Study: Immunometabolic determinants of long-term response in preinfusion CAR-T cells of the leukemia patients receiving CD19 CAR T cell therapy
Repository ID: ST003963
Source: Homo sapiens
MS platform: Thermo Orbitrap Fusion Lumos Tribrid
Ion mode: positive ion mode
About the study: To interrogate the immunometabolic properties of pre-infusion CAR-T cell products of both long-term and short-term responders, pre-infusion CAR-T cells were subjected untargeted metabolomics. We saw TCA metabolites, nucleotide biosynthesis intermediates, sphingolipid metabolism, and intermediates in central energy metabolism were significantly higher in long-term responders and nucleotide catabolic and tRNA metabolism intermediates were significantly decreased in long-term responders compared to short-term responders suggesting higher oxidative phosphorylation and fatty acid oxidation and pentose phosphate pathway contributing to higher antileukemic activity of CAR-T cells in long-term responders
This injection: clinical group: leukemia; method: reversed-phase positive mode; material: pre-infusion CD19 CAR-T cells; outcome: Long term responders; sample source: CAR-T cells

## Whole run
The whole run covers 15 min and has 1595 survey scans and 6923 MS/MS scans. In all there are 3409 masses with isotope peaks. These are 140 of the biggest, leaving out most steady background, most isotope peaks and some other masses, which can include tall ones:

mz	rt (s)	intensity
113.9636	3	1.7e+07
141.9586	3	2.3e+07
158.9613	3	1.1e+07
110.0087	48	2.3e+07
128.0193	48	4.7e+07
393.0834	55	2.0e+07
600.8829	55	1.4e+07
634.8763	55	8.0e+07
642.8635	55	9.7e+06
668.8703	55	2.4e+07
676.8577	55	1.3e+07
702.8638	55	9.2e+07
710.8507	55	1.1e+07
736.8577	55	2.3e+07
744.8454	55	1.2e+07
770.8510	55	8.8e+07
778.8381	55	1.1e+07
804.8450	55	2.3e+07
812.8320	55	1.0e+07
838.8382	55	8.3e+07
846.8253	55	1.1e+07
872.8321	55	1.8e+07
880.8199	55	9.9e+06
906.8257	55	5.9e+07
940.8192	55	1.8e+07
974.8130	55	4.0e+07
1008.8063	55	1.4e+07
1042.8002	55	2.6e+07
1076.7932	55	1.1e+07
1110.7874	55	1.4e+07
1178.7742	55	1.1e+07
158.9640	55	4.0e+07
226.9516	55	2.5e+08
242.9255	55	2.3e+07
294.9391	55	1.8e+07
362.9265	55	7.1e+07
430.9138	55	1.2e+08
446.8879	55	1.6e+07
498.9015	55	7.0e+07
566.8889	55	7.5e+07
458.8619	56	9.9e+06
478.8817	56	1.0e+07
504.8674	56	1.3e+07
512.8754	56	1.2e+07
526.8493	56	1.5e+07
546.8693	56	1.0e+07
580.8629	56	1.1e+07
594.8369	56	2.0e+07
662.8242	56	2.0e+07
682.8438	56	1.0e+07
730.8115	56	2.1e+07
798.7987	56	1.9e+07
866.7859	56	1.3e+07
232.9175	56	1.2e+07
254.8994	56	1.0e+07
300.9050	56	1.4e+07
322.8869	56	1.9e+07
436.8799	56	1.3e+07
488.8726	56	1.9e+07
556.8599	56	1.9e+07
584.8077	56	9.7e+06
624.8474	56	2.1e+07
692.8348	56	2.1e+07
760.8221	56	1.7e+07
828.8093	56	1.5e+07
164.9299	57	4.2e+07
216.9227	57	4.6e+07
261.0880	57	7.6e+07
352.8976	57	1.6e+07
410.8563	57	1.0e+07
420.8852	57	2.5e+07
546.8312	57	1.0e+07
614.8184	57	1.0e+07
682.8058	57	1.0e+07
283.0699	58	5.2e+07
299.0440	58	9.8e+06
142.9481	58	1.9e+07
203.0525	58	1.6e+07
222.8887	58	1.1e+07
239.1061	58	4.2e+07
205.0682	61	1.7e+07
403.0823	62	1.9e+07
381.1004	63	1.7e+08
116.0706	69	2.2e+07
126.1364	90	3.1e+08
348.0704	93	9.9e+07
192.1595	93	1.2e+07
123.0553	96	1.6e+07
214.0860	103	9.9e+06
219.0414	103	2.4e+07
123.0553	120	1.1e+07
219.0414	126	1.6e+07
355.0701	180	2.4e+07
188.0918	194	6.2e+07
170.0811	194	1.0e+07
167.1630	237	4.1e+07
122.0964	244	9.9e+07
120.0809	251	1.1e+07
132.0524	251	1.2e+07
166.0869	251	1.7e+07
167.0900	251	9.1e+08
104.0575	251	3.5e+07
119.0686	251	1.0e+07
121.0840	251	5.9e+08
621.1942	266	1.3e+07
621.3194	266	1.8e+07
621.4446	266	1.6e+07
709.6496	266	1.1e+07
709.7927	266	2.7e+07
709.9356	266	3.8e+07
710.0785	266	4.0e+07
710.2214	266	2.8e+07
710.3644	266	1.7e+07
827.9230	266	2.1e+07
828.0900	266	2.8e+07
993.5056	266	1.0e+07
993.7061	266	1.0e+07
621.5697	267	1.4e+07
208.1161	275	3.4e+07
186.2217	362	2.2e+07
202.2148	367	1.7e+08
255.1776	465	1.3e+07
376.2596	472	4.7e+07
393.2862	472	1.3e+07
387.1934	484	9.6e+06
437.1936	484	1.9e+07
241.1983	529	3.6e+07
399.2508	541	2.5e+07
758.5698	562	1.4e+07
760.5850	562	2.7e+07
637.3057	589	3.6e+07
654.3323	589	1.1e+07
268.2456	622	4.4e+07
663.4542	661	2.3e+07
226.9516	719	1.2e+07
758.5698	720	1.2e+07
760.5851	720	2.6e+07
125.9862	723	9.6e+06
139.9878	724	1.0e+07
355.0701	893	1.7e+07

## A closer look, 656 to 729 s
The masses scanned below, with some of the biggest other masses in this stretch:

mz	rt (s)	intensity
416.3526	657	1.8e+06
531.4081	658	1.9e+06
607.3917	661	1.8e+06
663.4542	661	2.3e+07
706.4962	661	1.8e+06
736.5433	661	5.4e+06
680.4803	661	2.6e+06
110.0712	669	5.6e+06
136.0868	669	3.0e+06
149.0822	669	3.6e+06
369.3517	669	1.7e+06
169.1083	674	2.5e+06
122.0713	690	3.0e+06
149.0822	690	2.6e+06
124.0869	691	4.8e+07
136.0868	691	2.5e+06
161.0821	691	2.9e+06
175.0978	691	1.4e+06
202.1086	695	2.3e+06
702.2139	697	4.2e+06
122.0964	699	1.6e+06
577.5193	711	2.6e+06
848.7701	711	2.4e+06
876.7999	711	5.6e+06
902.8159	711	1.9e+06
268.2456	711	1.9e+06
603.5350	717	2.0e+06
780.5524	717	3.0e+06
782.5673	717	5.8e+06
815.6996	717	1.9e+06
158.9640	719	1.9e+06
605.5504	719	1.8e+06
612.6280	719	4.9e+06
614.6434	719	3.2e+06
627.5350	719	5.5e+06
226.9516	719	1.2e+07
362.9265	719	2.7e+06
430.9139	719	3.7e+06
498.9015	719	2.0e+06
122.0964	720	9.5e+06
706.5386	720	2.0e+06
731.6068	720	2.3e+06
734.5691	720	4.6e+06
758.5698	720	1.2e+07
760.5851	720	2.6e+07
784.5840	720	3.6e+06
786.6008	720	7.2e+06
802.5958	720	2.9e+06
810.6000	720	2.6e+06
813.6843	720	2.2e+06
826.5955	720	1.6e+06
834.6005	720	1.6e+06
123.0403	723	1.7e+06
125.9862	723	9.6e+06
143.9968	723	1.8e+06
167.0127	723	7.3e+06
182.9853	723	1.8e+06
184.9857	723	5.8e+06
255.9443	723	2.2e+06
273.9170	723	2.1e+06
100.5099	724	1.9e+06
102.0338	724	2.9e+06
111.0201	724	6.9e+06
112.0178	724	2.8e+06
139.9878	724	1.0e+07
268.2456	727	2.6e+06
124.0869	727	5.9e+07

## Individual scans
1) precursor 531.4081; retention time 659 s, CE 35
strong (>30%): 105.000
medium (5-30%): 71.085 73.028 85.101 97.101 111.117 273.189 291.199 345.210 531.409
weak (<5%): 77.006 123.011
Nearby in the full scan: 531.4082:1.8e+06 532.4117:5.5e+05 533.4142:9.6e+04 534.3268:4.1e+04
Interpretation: C30H59O5S+; most likely C30H58O5S as [M+H]+. No structure assigned. Estimated probability 0.99. Class: Carboxylic acids and derivatives.
Candidates for C30H58O5S [M+H]+, with the chance of each:
- Didodecyl 3,3'-sulphinylbispropionate, CCCCCCCCCCCCOC(=O)CC[S+]([O-])CCC(=O)OCCCCCCCCCCCC 44%
- CCCCCCCCCCCCOC(=O)CCSCCC(=O)OCCCCCCC(O)CCCCC 4%
- CCCCCCCCCCCCOC(=O)CCSCC(O)C(=O)OCCCCCCCCCCCC 3%
- CCCCCCCCCCCCOC(=O)CCSCCC(=O)OCCCCCCCCCCCCO (in silico) 3%
- other 46%
Annotated peaks:
- 531.409: precursor
- 345.210: C18H33O4S+ (loss of C12H26O)
- 291.199: C15H31O3S+
- 273.189: C15H29O2S+
- 111.117: C8H15+
- 105.000: C3H5O2S+
- 97.101: C7H13+
- 85.101: C6H13+
- 77.006: C2H5OS+
- 73.028: C3H5O2+
- 71.085: C5H11+

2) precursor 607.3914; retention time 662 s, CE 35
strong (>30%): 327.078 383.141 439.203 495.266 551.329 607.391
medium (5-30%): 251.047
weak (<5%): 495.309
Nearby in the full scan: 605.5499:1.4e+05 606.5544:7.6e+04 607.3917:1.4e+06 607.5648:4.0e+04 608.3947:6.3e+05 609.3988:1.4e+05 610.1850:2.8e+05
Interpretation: C38H56O4P+; most likely C38H55O4P as [M+H]+. No structure assigned. Estimated probability 0.96. Class: Organic phosphoric acids and derivatives.
Candidates for C38H55O4P [M+H]+, with the chance of each:
- CC(C)(C)c1ccc(OP(=O)(Oc2ccc(C(C)(C)C)cc2C(C)(C)C)Oc2ccc(C(C)(C)C)cc2C(C)(C)C)cc1 (in silico) 15%
- (2-tert-butylphenyl) bis(2,4-ditert-butylphenyl) phosphate, CC(C)(C)c1ccc(OP(=O)(Oc2ccccc2C(C)(C)C)Oc2ccc(C(C)(C)C)cc2C(C)(C)C)c(C(C)(C)C)c1 14%
- other 71%
Annotated peaks:
- 607.391: precursor
- 551.329: C34H48O4P+ (loss of C4H8)
- 495.266: C30H40O4P+ (loss of C8H16)
- 439.203: C26H32O4P+ (loss of C12H24)
- 383.141: C22H24O4P+
- 327.078: C18H16O4P+
- 251.047: C12H12O4P+

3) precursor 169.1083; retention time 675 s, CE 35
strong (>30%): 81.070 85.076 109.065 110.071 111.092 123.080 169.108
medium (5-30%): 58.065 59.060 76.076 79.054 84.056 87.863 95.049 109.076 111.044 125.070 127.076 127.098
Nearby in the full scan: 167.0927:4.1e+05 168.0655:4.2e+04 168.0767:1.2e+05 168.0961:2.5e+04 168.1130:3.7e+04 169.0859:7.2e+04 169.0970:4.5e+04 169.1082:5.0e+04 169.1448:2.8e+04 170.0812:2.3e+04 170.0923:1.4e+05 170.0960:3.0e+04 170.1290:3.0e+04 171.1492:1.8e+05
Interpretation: The ion is C7H13N4O+. This ion alone may not settle the call. Estimated probability 0.97.
Annotated peaks:
- 169.108: precursor
- 127.098: C5H11N4+ (loss of C2H2O)
- 125.070: C6H9N2O+ (loss of CH4N2)
- 111.092: C6H11N2+ (loss of CH2N2O)
- 110.071: C5H8N3+ (loss of C2H5NO)
- 109.076: C6H9N2+ (loss of CH4N2O)
- 85.076: C4H9N2+ (loss of C3H4N2O)
- 84.056: C3H6N3+ (loss of C4H7NO)
- 76.076: C3H10NO+ (loss of C4H3N3)
- 59.060: C2H7N2+ (loss of C5H6N2O)
- 58.065: C3H8N+ (loss of C4H5N3O)

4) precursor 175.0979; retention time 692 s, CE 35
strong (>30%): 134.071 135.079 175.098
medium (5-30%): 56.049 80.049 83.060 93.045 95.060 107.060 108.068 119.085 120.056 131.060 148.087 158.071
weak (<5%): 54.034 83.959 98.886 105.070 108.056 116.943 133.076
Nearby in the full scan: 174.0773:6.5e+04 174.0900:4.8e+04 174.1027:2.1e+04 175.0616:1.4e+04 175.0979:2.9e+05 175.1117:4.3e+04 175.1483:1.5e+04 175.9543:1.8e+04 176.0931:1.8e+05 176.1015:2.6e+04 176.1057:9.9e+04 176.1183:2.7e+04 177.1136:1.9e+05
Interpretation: The ion is C9H11N4+. Estimated probability 0.99.
Annotated peaks:
- 175.098: precursor
- 158.071: C9H8N3+ (loss of NH3)
- 148.087: C8H10N3+ (loss of HCN)
- 135.079: C7H9N3+•
- 134.071: C7H8N3+ (loss of C2H3N)
- 133.076: C8H9N2+ (loss of CH2N2)
- 131.060: C8H7N2+ (loss of CH4N2)
- 120.056: C6H6N3+ (loss of C3H5N)
- 108.068: C6H8N2+•
- 108.056: C5H6N3+ (loss of C4H5N)
- 107.060: C6H7N2+ (loss of C3H4N2)
- 95.060: C5H7N2+ (loss of C4H4N2)
- 93.045: C5H5N2+ (loss of C4H6N2)
- 83.060: C4H7N2+ (loss of C5H4N2)
- 80.049: C5H6N+ (loss of C4H5N3)
- 56.049: C3H6N+ (loss of C6H5N3)
- 54.034: C3H4N+ (loss of C6H7N3)

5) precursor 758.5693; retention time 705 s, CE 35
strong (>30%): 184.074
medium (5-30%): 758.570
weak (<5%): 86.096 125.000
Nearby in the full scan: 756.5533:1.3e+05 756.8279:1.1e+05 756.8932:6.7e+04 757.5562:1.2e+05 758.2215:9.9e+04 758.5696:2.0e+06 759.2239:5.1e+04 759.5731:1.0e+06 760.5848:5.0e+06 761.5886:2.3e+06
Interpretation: [M+H]+ of PC 34:2, C42H80NO8P. Estimated probability 0.99.
Annotated peaks:
- 758.570: precursor
- 184.074: C5H15NO4P+
- 125.000: C2H6O4P+

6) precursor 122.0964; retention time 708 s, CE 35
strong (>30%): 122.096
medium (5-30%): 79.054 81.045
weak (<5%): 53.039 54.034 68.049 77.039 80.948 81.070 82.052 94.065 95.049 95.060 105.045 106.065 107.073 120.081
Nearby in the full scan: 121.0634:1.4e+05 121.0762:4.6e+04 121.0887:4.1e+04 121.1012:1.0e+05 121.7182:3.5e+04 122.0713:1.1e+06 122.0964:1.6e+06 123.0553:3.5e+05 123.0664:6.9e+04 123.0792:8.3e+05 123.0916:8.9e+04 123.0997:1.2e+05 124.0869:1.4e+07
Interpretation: C8H12N+; most likely C8H11N as [M+H]+. No structure assigned. Estimated probability 1.00. Class: Pyridines and derivatives.
Candidates for C8H11N [M+H]+, with the chance of each:
- 2,4,6-Trimethylpyridine, Cc1cc(C)nc(C)c1 46%
- 2,3,6-trimethylpyridine, Cc1ccc(C)c(C)n1 6%
- other 48%
Annotated peaks:
- 122.096: precursor
- 107.073: C7H9N+•
- 106.065: C7H8N+ (loss of CH4)
- 94.065: C6H8N+ (loss of C2H4)
- 81.070: C6H9+ (loss of C2H3N)
- 79.054: C6H7+ (loss of C2H5N)
- 77.039: C6H5+ (loss of C2H7N)
- 68.049: C4H6N+ (loss of C4H6)
- 54.034: C3H4N+ (loss of C5H8)
- 53.039: C4H5+ (loss of C4H7N)

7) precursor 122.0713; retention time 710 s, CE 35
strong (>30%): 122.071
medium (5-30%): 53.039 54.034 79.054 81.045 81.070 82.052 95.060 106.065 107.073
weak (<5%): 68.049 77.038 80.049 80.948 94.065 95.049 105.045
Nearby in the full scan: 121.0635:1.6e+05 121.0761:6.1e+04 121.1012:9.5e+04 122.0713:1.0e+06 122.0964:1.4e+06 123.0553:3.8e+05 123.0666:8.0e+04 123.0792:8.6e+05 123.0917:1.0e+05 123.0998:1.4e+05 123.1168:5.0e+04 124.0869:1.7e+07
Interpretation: The ion is C6H8N3+. Estimated probability 1.00. Class: Azoles. The spectrum may be mixed.
Annotated peaks:
- 122.071: precursor
- 105.045: C6H5N2+ (loss of NH3)
- 95.060: C5H7N2+ (loss of HCN)
- 81.045: C4H5N2+ (loss of C2H3N)
- 80.049: C5H6N+ (loss of CH2N2)
- 68.049: C4H6N+ (loss of C2H2N2)
- 54.034: C3H4N+ (loss of C3H4N2)
- 53.039: C4H5+ (loss of C2H3N3)

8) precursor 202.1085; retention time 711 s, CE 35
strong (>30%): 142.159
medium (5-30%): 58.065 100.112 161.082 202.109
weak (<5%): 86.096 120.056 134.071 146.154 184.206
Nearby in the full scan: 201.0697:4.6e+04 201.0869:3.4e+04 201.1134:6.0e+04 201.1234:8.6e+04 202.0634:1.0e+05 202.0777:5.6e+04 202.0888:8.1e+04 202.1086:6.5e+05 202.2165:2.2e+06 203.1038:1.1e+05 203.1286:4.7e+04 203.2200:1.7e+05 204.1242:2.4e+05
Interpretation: The ion is C10H12N5+. This ion alone may not settle the call. Some main peaks are unassigned, so the spectrum may be mixed. The spectrum may be mixed.

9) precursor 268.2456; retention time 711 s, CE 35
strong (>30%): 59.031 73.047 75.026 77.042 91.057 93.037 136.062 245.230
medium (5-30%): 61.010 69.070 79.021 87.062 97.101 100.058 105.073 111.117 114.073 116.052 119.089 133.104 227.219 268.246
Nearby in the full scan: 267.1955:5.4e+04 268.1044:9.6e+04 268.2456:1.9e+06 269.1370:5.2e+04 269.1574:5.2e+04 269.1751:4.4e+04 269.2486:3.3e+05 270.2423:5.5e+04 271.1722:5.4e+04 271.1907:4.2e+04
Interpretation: No confident formula. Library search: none.

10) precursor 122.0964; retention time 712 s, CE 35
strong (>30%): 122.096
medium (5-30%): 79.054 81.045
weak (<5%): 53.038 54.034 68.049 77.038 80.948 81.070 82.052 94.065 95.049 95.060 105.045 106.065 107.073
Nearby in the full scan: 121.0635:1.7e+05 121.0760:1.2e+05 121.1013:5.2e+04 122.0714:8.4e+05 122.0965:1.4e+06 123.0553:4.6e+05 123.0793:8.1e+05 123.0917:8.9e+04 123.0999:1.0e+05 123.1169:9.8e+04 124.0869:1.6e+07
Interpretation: C8H12N+; most likely C8H11N as [M+H]+. No structure assigned. Estimated probability 1.00. Class: Pyridines and derivatives.
Candidates for C8H11N [M+H]+, with the chance of each:
- 2,4,6-Trimethylpyridine, Cc1cc(C)nc(C)c1 46%
- 2,3,6-trimethylpyridine, Cc1ccc(C)c(C)n1 6%
- other 48%
Annotated peaks:
- 122.096: precursor
- 107.073: C7H9N+•
- 106.065: C7H8N+ (loss of CH4)
- 94.065: C6H8N+ (loss of C2H4)
- 81.070: C6H9+ (loss of C2H3N)
- 79.054: C6H7+ (loss of C2H5N)
- 77.038: C6H5+ (loss of C2H7N)
- 68.049: C4H6N+ (loss of C4H6)
- 54.034: C3H4N+ (loss of C5H8)
- 53.038: C4H5+ (loss of C4H7N)

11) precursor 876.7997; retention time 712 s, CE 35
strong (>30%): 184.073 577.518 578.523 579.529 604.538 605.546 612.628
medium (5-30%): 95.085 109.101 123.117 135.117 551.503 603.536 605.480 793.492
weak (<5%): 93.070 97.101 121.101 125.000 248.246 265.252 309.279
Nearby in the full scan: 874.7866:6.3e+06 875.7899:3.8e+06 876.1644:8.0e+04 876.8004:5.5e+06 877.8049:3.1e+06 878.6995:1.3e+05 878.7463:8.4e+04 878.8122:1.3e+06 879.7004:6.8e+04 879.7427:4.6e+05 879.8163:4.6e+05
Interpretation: The ion is best explained as C55H106NO6+.
Annotated peaks:
- 612.628: C39H82NO3+
- 603.536: C39H71O4+
- 577.518: C37H69O4+
- 551.503: C35H67O4+
- 265.252: C18H33O+
- 135.117: C10H15+
- 123.117: C9H15+
- 121.101: C9H13+
- 109.101: C8H13+
- 97.101: C7H13+
- 95.085: C7H11+

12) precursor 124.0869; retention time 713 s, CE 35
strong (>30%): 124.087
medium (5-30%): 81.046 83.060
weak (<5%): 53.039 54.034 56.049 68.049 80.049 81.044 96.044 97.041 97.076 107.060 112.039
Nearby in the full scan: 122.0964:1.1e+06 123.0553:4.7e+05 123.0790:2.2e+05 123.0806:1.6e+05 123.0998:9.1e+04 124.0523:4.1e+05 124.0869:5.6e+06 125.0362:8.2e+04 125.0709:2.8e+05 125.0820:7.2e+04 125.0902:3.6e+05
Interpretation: The ion is C6H10N3+. Estimated probability 1.00.
Annotated peaks:
- 124.087: precursor
- 107.060: C6H7N2+ (loss of NH3)
- 97.076: C5H9N2+ (loss of HCN)
- 83.060: C4H7N2+ (loss of C2H3N)
- 81.044: C4H5N2+ (loss of C2H5N)
- 80.049: C5H6N+ (loss of CH4N2)
- 68.049: C4H6N+ (loss of C2H4N2)
- 56.049: C3H6N+ (loss of C3H4N2)
- 54.034: C3H4N+ (loss of C3H6N2)
- 53.039: C4H5+ (loss of C2H5N3)

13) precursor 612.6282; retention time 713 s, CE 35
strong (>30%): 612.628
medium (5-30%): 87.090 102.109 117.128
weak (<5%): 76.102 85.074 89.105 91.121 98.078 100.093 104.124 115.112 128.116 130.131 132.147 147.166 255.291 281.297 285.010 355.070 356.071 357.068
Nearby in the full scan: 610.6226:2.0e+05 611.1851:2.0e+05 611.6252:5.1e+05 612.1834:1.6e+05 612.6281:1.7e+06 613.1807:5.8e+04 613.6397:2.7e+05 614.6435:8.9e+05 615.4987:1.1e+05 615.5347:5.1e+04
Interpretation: Small ions: 117.128 C7H17O+, 115.112 C7H15O+. No confident formula. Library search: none.

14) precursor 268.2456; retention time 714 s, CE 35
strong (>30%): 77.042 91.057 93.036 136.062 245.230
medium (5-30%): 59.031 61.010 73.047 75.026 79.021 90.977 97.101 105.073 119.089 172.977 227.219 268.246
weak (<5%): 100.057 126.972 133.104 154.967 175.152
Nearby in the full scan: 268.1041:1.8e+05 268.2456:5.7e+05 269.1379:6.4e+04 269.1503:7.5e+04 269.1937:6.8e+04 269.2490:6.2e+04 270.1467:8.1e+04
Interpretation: No confident formula. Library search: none.

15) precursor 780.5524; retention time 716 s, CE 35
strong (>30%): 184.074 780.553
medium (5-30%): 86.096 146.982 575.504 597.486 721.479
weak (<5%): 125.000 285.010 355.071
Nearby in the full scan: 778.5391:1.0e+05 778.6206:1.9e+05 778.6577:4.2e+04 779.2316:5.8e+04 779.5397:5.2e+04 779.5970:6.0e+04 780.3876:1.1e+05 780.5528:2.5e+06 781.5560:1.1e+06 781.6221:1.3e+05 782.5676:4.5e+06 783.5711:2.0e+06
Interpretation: Elutes with scan 5, and together they fit one molecule, C42H80NO8P, as [M+H]+ there and [M+Na]+ here. So this ion is probably C42H80NNaO8P+.
Annotated peaks:
- 780.553: precursor
- 721.479: C39H71NaO8P+ (loss of C3H9N)
- 575.504: C37H67O4+
- 146.982: C2H5NaO4P+
- 86.096: C5H12N+

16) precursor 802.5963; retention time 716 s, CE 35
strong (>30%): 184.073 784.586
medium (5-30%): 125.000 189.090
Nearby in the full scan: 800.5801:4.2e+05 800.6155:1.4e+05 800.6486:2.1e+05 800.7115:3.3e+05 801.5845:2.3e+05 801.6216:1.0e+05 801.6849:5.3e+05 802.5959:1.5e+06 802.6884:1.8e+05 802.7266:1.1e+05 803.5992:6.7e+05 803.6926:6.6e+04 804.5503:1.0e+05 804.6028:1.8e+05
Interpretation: [M+H]+ of PC 36:2;O, C44H84NO9P. Estimated probability 0.91.
Annotated peaks:
- 784.586: C44H83NO8P+ (loss of H2O)
- 189.090: C12H13O2+
- 184.073: C5H15NO4P+
- 125.000: C2H6O4P+

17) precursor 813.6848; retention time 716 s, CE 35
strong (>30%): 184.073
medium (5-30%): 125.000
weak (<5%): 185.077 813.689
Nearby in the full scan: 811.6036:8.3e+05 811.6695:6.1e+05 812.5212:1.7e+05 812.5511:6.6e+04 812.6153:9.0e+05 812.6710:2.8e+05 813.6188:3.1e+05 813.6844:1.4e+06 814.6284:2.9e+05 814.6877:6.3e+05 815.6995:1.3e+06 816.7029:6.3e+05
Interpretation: C47H94N2O6P+; most likely C47H93N2O6P as [M+H]+. No structure assigned. Estimated probability 0.97.
Annotated peaks:
- 813.689: precursor
- 184.073: C5H15NO4P+
- 125.000: C2H6O4P+

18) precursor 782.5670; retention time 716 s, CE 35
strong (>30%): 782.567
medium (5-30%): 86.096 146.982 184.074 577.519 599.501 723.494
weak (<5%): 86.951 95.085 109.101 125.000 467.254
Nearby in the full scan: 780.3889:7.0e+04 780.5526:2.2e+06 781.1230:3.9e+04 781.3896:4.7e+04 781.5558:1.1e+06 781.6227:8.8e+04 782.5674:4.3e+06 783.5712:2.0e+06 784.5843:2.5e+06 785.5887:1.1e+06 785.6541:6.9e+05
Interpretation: [M+Na]+ of PC 34:1, C42H82NO8P. Estimated probability 0.96.
Annotated peaks:
- 782.567: precursor
- 723.494: C39H73NaO8P+ (loss of C3H9N)
- 577.519: C37H69O4+
- 467.254: C23H41NaO6P+
- 146.982: C2H5NaO4P+
- 95.085: C7H11+
- 86.096: C5H12N+

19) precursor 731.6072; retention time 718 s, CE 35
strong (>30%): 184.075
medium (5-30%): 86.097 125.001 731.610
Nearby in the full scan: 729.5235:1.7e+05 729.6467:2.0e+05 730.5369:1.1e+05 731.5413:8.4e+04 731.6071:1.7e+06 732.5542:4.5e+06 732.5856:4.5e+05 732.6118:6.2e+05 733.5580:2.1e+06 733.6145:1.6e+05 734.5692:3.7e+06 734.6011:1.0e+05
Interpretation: The ion is C41H84N2O6P+. Estimated probability 1.00.
Annotated peaks:
- 731.610: precursor
- 184.075: C12H10NO+
- 86.097: C5H12N+

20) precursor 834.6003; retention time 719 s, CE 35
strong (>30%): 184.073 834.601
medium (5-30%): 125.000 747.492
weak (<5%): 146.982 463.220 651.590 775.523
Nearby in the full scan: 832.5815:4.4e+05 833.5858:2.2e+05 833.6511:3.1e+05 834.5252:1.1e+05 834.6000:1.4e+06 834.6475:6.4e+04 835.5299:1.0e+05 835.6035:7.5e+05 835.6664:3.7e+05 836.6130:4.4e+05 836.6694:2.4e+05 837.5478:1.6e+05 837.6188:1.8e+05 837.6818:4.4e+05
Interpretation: C48H85NO8P+; most likely C48H84NO8P as [M+H]+. No structure assigned. Estimated probability 0.95. Class: Glycerophospholipids.
Annotated peaks:
- 834.601: precursor
- 184.073: C5H15NO4P+
- 125.000: C2H6O4P+

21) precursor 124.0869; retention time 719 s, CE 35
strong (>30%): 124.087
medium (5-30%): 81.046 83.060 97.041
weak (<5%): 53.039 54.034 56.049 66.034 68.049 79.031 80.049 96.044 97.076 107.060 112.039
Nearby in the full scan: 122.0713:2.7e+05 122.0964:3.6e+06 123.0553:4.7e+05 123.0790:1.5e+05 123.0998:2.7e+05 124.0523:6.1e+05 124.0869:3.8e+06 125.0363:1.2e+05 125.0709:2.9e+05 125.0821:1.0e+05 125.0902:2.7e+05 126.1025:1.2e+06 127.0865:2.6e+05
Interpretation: C6H10N3+; most likely C6H9N3 as [M+H]+. No structure assigned.

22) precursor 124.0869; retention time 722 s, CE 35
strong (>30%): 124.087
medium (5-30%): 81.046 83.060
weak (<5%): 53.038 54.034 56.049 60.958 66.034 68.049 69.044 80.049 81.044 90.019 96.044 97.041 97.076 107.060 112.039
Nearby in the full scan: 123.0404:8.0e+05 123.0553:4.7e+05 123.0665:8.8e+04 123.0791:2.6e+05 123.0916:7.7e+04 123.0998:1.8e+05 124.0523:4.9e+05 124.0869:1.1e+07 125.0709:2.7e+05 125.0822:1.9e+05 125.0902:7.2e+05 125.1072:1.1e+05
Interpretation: The ion is C6H10N3+. Estimated probability 1.00.
Annotated peaks:
- 124.087: precursor
- 107.060: C6H7N2+ (loss of NH3)
- 97.076: C5H9N2+ (loss of HCN)
- 83.060: C4H7N2+ (loss of C2H3N)
- 81.044: C4H5N2+ (loss of C2H5N)
- 80.049: C5H6N+ (loss of CH4N2)
- 69.044: C3H5N2+ (loss of C3H5N)
- 68.049: C4H6N+ (loss of C2H4N2)
- 66.034: C4H4N+ (loss of C2H6N2)
- 56.049: C3H6N+ (loss of C3H4N2)
- 54.034: C3H4N+ (loss of C3H6N2)
- 53.038: C4H5+ (loss of C2H5N3)

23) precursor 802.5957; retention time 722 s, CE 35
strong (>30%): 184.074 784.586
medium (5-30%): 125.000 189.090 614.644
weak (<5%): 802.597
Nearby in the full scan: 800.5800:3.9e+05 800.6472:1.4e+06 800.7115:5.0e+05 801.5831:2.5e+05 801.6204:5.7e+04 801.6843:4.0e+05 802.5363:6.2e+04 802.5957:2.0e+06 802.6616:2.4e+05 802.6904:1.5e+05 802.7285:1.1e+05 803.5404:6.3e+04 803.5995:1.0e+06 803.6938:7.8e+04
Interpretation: Likely the lipid PC 36:2;O (C44H84NO9P, [M+H]+). Estimated probability 0.90.
Annotated peaks:
- 802.597: precursor
- 784.586: C44H83NO8P+ (loss of H2O)
- 189.090: C12H13O2+
- 184.074: C5H15NO4P+
- 125.000: C2H6O4P+

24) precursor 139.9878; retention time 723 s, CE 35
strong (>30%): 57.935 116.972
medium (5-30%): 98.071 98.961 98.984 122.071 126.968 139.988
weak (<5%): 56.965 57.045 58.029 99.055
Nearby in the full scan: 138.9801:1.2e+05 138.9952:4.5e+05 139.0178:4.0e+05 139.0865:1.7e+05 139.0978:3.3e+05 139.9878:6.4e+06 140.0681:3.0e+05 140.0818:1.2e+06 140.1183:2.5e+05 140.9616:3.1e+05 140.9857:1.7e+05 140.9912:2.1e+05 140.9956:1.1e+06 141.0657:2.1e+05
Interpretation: Likely inorganic or metal-containing ion. A better scan would help confirm this. Estimated probability 0.78.

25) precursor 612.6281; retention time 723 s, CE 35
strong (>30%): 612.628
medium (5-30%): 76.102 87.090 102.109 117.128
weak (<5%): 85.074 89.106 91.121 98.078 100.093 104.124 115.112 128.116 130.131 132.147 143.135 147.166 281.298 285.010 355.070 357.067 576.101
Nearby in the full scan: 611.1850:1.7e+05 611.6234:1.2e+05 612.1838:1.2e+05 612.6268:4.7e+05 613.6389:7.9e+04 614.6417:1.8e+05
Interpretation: Small ions: 117.128 C7H17O+. No confident formula. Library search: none.

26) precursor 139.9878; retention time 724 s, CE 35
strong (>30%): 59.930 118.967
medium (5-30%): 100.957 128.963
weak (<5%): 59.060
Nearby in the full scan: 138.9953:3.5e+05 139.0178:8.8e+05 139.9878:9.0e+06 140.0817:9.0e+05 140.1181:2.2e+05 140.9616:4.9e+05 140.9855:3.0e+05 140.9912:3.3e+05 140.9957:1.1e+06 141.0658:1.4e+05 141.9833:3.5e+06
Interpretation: Likely inorganic or metal-containing ion. Estimated probability 0.80.

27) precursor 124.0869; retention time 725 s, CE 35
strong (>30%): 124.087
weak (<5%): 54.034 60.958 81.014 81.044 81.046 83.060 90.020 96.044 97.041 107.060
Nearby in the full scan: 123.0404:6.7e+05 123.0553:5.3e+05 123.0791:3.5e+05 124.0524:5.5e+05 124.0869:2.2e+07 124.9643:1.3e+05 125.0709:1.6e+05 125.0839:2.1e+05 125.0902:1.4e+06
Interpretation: Tentative composition C6H10N3+.

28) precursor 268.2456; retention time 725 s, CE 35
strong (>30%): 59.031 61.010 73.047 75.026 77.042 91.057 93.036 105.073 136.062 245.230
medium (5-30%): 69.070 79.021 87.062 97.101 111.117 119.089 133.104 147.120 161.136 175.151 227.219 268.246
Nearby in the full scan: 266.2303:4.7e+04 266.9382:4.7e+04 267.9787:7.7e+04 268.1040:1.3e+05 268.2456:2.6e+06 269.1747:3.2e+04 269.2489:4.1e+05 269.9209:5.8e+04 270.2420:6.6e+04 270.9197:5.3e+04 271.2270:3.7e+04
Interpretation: No confident formula. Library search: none.

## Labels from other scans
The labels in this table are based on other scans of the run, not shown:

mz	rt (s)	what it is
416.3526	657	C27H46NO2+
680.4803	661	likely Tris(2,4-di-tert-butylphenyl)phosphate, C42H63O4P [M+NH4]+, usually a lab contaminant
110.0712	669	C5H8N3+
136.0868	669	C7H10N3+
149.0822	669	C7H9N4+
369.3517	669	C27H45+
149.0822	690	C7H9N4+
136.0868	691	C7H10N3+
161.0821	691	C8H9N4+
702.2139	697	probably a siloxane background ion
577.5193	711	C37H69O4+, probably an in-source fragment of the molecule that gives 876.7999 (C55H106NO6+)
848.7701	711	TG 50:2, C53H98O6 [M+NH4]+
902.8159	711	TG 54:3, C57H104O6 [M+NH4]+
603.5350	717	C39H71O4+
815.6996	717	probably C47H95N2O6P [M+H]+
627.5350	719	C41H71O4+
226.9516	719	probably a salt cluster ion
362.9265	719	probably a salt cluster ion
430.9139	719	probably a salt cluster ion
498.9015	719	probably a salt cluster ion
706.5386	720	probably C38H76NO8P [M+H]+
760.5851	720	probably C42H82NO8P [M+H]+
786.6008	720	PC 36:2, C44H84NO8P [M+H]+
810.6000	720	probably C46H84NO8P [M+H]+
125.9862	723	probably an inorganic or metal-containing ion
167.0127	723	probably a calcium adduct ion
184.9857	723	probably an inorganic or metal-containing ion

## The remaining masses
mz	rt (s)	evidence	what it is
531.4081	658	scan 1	probably C30H58O5S [M+H]+
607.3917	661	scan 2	probably C38H55O4P [M+H]+
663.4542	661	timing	probably [M+H]+ of the molecule that gives 680.4803 (likely Tris(2,4-di-tert-butylphenyl)phosphate), usually a lab contaminant
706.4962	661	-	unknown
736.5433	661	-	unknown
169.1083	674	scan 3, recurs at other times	probably C7H13N4O+ (perhaps background, or a peak's tail)
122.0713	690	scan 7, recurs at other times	C6H8N3+ (the spectrum may be mixed) (perhaps background, or a peak's tail)
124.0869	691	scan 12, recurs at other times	C6H10N3+ (perhaps background, or a peak's tail)
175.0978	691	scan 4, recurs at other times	C9H11N4+ (perhaps background, or a peak's tail)
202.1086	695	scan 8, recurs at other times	probably C10H12N5+ (the spectrum may be mixed) (perhaps background, or a peak's tail)
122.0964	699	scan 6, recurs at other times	probably C8H11N [M+H]+ (perhaps background, or a peak's tail)
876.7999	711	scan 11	C55H106NO6+
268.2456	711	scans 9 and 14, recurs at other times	unknown (perhaps background, or a peak's tail)
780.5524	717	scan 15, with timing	probably [M+Na]+ of the molecule that gives 758.5698 (PC 34:2)
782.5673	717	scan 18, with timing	probably [M+Na]+ of the molecule that gives 760.5851 (C42H82NO8P)
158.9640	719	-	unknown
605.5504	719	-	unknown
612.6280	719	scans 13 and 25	unknown
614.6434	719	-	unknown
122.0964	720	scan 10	probably C8H11N [M+H]+
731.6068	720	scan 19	C41H84N2O6P+
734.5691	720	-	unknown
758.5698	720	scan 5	PC 34:2, C42H80NO8P [M+H]+
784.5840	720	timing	probably [M+H-H2O]+ of the molecule that gives 802.5958 (PC 36:2;O)
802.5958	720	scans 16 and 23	PC 36:2;O, C44H84NO9P [M+H]+
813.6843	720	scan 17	probably C47H93N2O6P [M+H]+
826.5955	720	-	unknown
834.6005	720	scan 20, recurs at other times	probably C48H84NO8P [M+H]+ (perhaps background, or a peak's tail)
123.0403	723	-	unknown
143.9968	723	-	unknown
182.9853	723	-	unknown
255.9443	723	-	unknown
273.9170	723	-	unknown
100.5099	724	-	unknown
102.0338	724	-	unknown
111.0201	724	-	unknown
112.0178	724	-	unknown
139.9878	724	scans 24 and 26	probably an inorganic or metal-containing ion
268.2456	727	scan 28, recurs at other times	unknown (perhaps background, or a peak's tail)
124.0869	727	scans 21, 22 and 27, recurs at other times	probably C6H9N3 [M+H]+ (perhaps background, or a peak's tail)

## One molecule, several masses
- At 661 s, 2 masses probably come from one molecule, likely Tris(2,4-di-tert-butylphenyl)phosphate (C42H63O4P), usually a lab contaminant: 680.4803 [M+NH4]+ and 663.4542 [M+H]+.
- At 720 s, 2 masses probably come from one molecule, PC 34:2 (C42H80NO8P): 758.5698 [M+H]+ and 780.5524 [M+Na]+.
- At 720 s, 2 masses probably come from one molecule, PC 36:2;O (C44H84NO9P): 802.5958 [M+H]+ and 784.5840 [M+H-H2O]+.
- At 720 s, 2 masses probably come from one molecule, C42H82NO8P: 760.5851 [M+H]+ and 782.5673 [M+Na]+.